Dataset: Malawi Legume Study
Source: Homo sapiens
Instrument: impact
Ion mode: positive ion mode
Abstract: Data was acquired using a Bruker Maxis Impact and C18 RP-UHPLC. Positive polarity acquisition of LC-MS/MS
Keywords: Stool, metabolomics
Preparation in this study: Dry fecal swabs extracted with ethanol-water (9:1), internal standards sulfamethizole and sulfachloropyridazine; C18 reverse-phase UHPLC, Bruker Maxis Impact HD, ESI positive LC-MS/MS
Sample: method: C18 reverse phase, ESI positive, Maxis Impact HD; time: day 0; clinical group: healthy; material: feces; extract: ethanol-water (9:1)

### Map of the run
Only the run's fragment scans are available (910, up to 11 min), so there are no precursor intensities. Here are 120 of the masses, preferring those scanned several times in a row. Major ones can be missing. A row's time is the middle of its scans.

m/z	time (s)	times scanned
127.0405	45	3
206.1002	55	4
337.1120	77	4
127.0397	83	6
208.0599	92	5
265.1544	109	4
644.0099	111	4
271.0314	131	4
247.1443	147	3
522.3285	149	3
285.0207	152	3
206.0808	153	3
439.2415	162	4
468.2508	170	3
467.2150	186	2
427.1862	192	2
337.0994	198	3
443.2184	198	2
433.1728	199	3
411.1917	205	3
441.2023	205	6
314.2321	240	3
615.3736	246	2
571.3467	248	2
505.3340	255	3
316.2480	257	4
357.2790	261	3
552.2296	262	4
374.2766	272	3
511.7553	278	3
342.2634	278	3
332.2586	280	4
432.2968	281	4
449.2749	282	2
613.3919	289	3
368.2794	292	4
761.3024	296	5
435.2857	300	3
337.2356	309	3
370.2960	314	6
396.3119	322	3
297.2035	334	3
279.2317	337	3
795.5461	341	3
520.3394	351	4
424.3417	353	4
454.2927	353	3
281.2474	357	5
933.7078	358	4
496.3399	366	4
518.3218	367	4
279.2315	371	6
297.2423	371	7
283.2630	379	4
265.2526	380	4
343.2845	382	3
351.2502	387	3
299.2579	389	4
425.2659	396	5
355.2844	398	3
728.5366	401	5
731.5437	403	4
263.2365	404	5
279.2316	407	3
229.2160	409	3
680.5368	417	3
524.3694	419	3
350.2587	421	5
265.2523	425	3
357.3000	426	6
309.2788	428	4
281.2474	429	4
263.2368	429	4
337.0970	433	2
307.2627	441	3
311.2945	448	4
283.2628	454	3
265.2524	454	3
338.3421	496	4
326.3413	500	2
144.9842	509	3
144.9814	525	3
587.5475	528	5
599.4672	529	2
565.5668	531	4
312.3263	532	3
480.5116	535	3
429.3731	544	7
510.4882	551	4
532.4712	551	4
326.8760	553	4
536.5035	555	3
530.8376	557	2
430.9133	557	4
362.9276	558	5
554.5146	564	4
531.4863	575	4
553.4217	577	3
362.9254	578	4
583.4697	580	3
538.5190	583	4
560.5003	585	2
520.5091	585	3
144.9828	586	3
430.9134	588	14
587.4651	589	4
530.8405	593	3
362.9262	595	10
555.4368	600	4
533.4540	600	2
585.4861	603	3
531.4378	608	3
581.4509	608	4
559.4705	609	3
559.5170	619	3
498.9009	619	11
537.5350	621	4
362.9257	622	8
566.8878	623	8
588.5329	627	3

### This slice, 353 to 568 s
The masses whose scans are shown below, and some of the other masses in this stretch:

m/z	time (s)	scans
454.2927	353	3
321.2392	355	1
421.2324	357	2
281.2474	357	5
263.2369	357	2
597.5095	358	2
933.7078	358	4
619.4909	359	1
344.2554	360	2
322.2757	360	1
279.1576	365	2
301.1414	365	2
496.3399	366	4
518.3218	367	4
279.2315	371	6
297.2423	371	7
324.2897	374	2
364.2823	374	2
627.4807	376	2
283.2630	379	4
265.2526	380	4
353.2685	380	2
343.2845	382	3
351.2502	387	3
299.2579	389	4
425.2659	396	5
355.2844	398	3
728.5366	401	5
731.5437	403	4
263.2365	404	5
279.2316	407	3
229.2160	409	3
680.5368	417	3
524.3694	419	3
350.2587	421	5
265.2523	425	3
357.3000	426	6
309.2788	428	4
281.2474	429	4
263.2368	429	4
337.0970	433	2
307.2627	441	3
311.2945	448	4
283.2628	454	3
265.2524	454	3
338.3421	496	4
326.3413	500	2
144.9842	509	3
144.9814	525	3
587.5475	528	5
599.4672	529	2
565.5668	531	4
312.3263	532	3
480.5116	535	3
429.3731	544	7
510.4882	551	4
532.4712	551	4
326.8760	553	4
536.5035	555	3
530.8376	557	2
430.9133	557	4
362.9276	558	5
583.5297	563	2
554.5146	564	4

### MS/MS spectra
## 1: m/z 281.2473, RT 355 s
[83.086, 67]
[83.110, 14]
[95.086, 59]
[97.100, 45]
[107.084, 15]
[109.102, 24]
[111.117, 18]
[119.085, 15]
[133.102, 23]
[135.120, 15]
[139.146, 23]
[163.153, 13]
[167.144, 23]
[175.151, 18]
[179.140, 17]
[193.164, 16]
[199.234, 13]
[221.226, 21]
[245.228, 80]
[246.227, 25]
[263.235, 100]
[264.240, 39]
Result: Ion formula C18H33O2+; adduct and structure open. This scan alone may not settle the call.

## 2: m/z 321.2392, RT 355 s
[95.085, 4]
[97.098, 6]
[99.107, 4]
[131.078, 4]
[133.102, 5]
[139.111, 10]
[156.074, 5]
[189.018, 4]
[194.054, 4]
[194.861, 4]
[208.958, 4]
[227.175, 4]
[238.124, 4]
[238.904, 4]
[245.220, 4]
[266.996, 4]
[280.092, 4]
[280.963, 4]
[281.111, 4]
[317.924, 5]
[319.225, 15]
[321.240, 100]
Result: Tentative composition C18H34NaO3+. This scan alone may not settle the call.

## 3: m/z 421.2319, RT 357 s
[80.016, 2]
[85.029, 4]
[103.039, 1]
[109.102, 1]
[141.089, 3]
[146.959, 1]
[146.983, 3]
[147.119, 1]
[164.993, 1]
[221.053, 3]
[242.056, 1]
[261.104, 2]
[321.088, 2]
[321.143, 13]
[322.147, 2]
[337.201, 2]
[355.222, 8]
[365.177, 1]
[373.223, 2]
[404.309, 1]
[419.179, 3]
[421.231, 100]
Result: [M+Na]+ of C18H39O7P; best candidate, uncertain: Tri(butoxyethyl)phosphate, CCCCOCCOP(=O)(OCCOCCCC)OCCOCCCC.

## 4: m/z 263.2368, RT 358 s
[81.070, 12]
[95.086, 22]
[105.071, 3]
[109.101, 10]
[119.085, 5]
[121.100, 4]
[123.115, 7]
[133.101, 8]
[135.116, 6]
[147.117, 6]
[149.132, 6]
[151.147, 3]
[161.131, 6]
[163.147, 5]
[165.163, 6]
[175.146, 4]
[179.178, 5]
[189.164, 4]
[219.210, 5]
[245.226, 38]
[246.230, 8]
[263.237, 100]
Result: Ion formula C18H31O+; adduct and structure open. (p = 1.00). Class: Fatty Acyls.
Peaks:
  81.070 C6H9+ (loss of C12H22O)
  95.086 C7H11+ (loss of C11H20O)
  109.101 C8H13+ (loss of C10H18O)
  119.085 C9H11+ (loss of C9H20O)
  133.101 C10H13+ (loss of C8H18O)
  135.116 C10H15+ (loss of C8H16O)
  147.117 C11H15+ (loss of C7H16O)
  149.132 C11H17+ (loss of C7H14O)
  151.147 C11H19+ (loss of C7H12O)
  165.163 C12H21+ (loss of C6H10O)
  189.164 C14H21+ (loss of C4H10O)
  219.210 C16H27+ (loss of C2H4O)
  245.226 C18H29+ (loss of H2O)
  263.237 C18H31O+ precursor

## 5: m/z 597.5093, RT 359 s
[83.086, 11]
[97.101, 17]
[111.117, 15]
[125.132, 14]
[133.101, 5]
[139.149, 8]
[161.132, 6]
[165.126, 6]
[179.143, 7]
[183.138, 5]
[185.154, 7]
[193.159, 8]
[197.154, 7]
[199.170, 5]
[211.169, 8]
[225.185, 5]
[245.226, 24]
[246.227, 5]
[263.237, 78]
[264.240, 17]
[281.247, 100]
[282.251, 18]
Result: Ion formula C36H69O6+; adduct and structure open. (p = 0.99).
Peaks:
  83.086 C6H11+
  97.101 C7H13+
  111.117 C8H15+
  125.132 C9H17+
  133.101 C10H13+
  139.149 C10H19+
  161.132 C12H17+
  165.126 C11H17O+
  179.143 C12H19O+
  183.138 C11H19O2+
  185.154 C11H21O2+
  193.159 C13H21O+
  197.154 C12H21O2+
  211.169 C13H23O2+
  225.185 C14H25O2+
  245.226 C18H29+
  263.237 C18H31O+
  281.247 C18H33O2+

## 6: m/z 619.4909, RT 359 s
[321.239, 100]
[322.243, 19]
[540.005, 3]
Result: Tentative composition C36H68NaO6+. (p = 0.82).
Peaks:
  321.239 C18H34NaO3+

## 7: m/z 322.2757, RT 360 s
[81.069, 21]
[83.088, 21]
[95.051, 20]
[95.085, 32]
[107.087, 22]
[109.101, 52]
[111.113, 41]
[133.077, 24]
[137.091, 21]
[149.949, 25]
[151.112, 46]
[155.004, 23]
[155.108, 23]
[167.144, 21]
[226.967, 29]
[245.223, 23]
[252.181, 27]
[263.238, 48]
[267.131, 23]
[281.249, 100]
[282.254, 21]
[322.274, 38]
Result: Small ions: 151.112 C10H15O+, 109.101 C8H13+, 95.085 C7H11+, 81.069 C6H9+. No formula scored well. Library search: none.

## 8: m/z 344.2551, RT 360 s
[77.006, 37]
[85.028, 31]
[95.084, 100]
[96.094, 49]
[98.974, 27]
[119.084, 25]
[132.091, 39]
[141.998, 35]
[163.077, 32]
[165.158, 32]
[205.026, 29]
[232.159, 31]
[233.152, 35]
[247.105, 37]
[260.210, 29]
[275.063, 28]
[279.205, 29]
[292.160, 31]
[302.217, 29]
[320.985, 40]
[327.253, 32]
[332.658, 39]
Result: Ion formula C20H35NNaO2+; adduct and structure open. This ion alone may not settle the call.

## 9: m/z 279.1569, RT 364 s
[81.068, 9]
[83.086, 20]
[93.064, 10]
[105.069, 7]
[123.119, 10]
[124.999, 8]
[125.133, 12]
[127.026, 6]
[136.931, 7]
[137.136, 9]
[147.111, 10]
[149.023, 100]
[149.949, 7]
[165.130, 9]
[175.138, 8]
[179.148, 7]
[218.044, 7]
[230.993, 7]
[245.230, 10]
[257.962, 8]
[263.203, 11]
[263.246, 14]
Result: Tentative composition C14H24NaO4+. This scan alone may not settle the call.

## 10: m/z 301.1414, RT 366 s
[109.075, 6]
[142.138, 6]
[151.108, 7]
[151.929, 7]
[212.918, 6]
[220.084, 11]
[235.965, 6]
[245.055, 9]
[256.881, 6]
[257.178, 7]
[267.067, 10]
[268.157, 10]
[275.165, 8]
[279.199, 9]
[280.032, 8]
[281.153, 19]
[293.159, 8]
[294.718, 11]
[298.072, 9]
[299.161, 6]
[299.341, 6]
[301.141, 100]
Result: Tentative composition C16H22NaO4+. This scan alone may not settle the call.

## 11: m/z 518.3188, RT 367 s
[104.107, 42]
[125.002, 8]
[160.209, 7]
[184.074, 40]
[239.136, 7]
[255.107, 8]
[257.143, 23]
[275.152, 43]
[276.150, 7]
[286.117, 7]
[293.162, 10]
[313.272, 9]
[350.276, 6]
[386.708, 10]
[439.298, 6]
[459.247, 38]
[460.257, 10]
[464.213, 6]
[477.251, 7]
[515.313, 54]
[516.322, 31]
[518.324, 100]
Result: Ion formula C24H50NNaO7P+; adduct and structure open. This scan alone may not settle the call.

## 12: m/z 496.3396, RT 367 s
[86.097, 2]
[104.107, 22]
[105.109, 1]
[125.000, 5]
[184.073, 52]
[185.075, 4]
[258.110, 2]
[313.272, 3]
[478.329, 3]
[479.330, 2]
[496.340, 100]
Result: [M+H]+ of LPC 16:0, C24H50NO7P (rule-based lipid annotation). The spectrum gives chain length, not branching or attachment site.
Peaks:
  104.107 C5H14NO+
  125.000 C2H6O4P+
  184.073 C5H15NO4P+
  313.272 C19H37O3+ (loss of C5H14NO4P)
  478.329 C24H49NO6P+ (loss of H2O)
  496.340 C24H51NO7P+ precursor

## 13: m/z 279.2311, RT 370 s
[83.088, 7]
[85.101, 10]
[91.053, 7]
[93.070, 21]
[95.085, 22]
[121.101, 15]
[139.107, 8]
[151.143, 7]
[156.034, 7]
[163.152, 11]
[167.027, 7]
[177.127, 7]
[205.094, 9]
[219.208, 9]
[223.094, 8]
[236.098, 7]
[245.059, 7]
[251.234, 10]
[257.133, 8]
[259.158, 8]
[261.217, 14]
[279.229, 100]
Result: Tentative formulas, best first: C18H31O2+ 0.70. Assuming C18H31O2+: peaks explained: 177.127 C12H17O+, 121.101 C9H13+, 95.085 C7H11+, 93.070 C7H9+, 85.101 C6H13+. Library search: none.

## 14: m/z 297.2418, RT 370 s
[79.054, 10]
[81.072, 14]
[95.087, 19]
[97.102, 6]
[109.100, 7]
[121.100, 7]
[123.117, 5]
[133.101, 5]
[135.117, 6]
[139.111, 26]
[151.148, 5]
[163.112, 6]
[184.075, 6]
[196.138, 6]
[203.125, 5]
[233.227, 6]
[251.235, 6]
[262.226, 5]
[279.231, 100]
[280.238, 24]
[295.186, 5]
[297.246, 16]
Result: Ion formula C18H33O3+; adduct and structure open. This scan alone may not settle the call. (p = 0.98).
Peaks:
  79.054 C6H7+
  121.100 C9H13+ (loss of C9H20O3)
  123.117 C9H15+ (loss of C9H18O3)
  133.101 C10H13+
  135.117 C10H15+ (loss of C8H18O3)
  139.111 C9H15O+ (loss of C9H18O2)
  151.148 C11H19+ (loss of C7H14O3)
  163.112 C11H15O+
  279.231 C18H31O2+ (loss of H2O)

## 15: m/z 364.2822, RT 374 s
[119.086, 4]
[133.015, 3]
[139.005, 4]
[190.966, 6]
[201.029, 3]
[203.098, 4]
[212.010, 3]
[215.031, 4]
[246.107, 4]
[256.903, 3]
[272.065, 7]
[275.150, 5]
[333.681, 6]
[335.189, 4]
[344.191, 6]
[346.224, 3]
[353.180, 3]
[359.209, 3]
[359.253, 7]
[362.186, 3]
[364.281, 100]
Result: Tentative composition C20H39NNaO3+. This ion alone may not settle the call.

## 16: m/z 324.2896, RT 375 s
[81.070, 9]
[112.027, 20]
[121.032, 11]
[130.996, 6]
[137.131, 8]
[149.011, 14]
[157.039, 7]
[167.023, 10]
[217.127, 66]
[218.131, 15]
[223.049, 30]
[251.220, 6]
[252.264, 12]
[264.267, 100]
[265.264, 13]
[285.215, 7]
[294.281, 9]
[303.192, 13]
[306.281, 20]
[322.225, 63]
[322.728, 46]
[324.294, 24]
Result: Ion formula C20H38NO2+; adduct and structure open. Much of the strong signal is not assigned to this ion.

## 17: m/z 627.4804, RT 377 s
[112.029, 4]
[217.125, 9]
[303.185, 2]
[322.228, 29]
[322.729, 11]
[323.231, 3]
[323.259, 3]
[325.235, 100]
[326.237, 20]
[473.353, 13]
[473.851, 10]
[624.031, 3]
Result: Ion formula C34H68NaO8+; adduct and structure open. (p = 0.99).
Peaks:
  325.235 C17H34NaO4+

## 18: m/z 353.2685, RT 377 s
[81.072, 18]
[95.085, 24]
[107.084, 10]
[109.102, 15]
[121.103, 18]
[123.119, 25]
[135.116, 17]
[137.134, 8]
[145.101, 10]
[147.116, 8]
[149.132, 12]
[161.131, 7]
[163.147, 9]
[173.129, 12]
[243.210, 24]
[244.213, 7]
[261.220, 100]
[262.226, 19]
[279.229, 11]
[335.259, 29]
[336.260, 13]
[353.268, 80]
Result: Likely formula C21H36O4 ([M+H]+, ion C21H37O4+). (p = 0.98).
Peaks:
  95.085 C7H11+
  109.102 C8H13+
  135.116 C10H15+
  145.101 C11H13+
  147.116 C11H15+
  149.132 C11H17+
  161.131 C12H17+ (loss of C9H20O4)
  163.147 C12H19+ (loss of C9H18O4)
  243.210 C18H27+
  261.220 C18H29O+ (loss of C3H8O3)
  335.259 C21H35O3+ (loss of H2O)
  353.268 C21H37O4+ precursor

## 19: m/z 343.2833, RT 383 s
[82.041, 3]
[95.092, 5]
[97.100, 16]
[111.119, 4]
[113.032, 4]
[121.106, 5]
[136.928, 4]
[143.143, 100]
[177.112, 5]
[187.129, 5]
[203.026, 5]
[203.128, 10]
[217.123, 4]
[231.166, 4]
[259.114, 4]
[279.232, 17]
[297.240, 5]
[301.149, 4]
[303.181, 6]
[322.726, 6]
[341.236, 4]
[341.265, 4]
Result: Ion formula C20H39O4+; adduct and structure open. (p = 0.92).
Peaks:
  97.100 C7H13+
  143.143 C9H19O+
  203.128 C10H19O4+ (loss of C10H20)
  279.232 C18H31O2+
Chance of each structure for C20H38O4 [M+H]+:
  MEDICA 16, CC(C)(CCCCCCCCCCC(C)(C)CC(=O)O)CC(=O)O (20%)
  Dimethyl octadecanedioate, COC(=O)CCCCCCCCCCCCCCCCC(=O)OC (7%)
  18-ethoxy-18-oxooctadecanoic acid, CCOC(=O)CCCCCCCCCCCCCCCCC(=O)O (6%)
  Diethyl hexadecanedioate, CCOC(=O)CCCCCCCCCCCCCCC(=O)OCC (5%)
  none of these (62%)

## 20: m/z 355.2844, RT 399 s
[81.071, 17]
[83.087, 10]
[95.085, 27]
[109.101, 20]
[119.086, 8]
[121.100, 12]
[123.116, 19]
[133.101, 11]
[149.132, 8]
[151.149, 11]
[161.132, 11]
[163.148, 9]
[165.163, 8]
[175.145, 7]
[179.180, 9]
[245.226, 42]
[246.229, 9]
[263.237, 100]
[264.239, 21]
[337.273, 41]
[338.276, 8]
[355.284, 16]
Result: [M+H]+ of MG 18:2, C21H38O4; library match, given at the level the spectrum supports.
Peaks:
  95.085 C7H11+
  109.101 C8H13+
  121.100 C9H13+
  123.116 C9H15+
  133.101 C10H13+
  149.132 C11H17+
  161.132 C12H17+
  163.148 C12H19+ (loss of C9H20O4)
  165.163 C12H21+ (loss of C9H18O4)
  179.180 C13H23+ (loss of C8H16O4)
  245.226 C18H29+
  263.237 C18H31O+ (loss of C3H8O3)
  337.273 C21H37O3+ (loss of H2O)
  355.284 C21H39O4+ precursor

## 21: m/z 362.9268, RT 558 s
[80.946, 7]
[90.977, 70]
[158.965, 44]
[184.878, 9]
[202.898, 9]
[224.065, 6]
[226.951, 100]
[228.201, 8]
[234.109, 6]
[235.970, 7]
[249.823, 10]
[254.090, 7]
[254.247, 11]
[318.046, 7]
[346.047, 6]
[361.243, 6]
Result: Likely salt cluster ion. This scan alone may not settle the call. (p = 0.78)

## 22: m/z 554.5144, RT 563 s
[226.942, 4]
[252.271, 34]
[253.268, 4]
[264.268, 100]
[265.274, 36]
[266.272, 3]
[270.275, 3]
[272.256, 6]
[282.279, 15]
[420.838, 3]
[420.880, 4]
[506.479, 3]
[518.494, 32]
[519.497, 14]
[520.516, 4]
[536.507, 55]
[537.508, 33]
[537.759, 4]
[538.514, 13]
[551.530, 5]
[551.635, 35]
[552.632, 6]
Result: Ion formula C34H68NO4+; adduct and structure open. This scan alone may not settle the call.

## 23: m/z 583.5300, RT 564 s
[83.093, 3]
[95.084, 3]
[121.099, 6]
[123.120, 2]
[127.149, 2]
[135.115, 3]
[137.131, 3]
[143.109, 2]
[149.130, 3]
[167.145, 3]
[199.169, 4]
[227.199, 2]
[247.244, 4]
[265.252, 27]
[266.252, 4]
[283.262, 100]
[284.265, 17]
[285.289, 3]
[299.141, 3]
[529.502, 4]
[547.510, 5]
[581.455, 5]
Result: Likely formula C36H70O5 ([M+H]+, ion C36H71O5+). This scan alone may not settle the call. (p = 0.74).
Peaks:
  265.252 C18H33O+
  283.262 C18H35O2+
  547.510 C36H67O3+ (loss of 2 H2O)
Chance of each structure for C36H70O5 [M+H]+:
  12-(7-hydroxyoctadecanoyloxy)octadecanoic acid, CCCCCCCCCCCC(O)CCCCCC(=O)OC(CCCCCC)CCCCCCCCCCC(=O)O (29%)
  12-(12-hydroxyoctadecanoyloxy)octadecanoic acid, CCCCCCC(O)CCCCCCCCCCC(=O)OC(CCCCCC)CCCCCCCCCCC(=O)O (13%)
  2-(2-hexadecanoyloxyethoxy)ethyl hexadecanoate, CCCCCCCCCCCCCCCC(=O)OCCOCCOC(=O)CCCCCCCCCCCCCCC (3%)
  none of these (55%)

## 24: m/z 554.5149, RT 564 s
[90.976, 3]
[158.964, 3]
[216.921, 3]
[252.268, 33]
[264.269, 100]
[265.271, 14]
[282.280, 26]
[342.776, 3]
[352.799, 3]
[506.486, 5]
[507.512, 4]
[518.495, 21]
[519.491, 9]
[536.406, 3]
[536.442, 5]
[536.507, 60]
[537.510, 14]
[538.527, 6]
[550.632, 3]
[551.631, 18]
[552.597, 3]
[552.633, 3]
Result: Likely formula C34H67NO4 ([M+H]+, ion C34H68NO4+). This scan alone may not settle the call. (p = 0.80).
Peaks:
  252.268 C17H34N+
  264.269 C18H34N+
  282.280 C18H36NO+

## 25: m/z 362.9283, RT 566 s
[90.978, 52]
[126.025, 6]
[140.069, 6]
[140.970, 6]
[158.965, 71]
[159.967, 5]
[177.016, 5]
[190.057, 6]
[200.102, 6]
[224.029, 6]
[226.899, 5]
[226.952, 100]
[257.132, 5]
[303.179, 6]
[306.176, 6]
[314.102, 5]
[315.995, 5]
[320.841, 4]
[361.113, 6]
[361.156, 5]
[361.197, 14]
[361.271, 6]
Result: Likely salt cluster ion. (p = 0.80)

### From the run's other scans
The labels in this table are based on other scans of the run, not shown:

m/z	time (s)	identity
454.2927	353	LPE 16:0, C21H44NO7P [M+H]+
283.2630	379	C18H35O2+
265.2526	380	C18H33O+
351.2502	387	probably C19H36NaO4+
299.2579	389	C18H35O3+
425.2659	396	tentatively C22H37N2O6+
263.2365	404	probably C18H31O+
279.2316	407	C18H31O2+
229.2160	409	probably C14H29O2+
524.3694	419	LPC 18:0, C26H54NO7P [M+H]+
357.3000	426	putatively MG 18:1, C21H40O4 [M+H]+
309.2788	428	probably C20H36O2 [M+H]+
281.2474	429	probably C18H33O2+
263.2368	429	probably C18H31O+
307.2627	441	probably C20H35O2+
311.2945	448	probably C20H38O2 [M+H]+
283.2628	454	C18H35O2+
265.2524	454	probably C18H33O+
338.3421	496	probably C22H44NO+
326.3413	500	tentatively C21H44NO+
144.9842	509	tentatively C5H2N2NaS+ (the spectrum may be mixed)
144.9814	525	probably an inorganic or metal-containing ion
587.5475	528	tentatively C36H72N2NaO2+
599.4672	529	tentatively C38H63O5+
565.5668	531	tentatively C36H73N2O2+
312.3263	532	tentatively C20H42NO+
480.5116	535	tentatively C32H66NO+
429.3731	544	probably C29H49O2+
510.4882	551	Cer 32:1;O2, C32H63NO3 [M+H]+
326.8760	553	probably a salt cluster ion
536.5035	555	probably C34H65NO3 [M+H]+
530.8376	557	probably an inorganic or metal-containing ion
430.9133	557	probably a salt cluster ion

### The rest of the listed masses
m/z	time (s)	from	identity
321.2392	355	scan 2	tentatively C18H34NaO3+
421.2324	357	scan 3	tentatively Tri(butoxyethyl)phosphate, C18H39O7P [M+Na]+, usually a lab contaminant
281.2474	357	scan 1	probably C18H33O2+
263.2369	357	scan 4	C18H31O+
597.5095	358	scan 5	C36H69O6+
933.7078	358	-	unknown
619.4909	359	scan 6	tentatively C36H68NaO6+
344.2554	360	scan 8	probably C20H35NNaO2+
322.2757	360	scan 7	unknown
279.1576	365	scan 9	tentatively C14H24NaO4+
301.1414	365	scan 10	tentatively C16H22NaO4+
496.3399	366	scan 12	LPC 16:0, C24H50NO7P [M+H]+
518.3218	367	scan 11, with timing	probably [M+Na]+ of the molecule that gives 496.3399 (LPC 16:0)
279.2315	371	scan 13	unknown
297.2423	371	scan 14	probably C18H33O3+
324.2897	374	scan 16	probably C20H38NO2+ (the spectrum may be mixed)
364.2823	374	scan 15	tentatively C20H39NNaO3+
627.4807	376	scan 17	C34H68NaO8+
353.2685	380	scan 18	probably C21H36O4 [M+H]+
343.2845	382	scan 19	C20H39O4+
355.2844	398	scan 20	putatively MG 18:2, C21H38O4 [M+H]+
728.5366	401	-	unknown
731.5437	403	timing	probably [2M+Na]+ of the molecule that gives 355.2844 (putatively MG 18:2)
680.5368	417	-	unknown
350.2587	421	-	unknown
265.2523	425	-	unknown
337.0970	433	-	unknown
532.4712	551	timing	probably [M+Na]+ of the molecule that gives 510.4882 (Cer 32:1;O2)
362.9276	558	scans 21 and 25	probably a salt cluster ion
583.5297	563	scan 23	probably C36H70O5 [M+H]+
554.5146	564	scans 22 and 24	probably C34H67NO4 [M+H]+

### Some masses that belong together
- At 366 s, 2 masses probably come from one molecule, LPC 16:0 (C24H50NO7P): 496.3399 [M+H]+ and 518.3218 [M+Na]+.
- At 398 s, 2 masses probably come from one molecule, putatively MG 18:2 (C21H38O4): 355.2844 [M+H]+ and 731.5437 [2M+Na]+.
- At 551 s, 2 masses probably come from one molecule, Cer 32:1;O2 (C32H63NO3): 510.4882 [M+H]+ and 532.4712 [M+Na]+.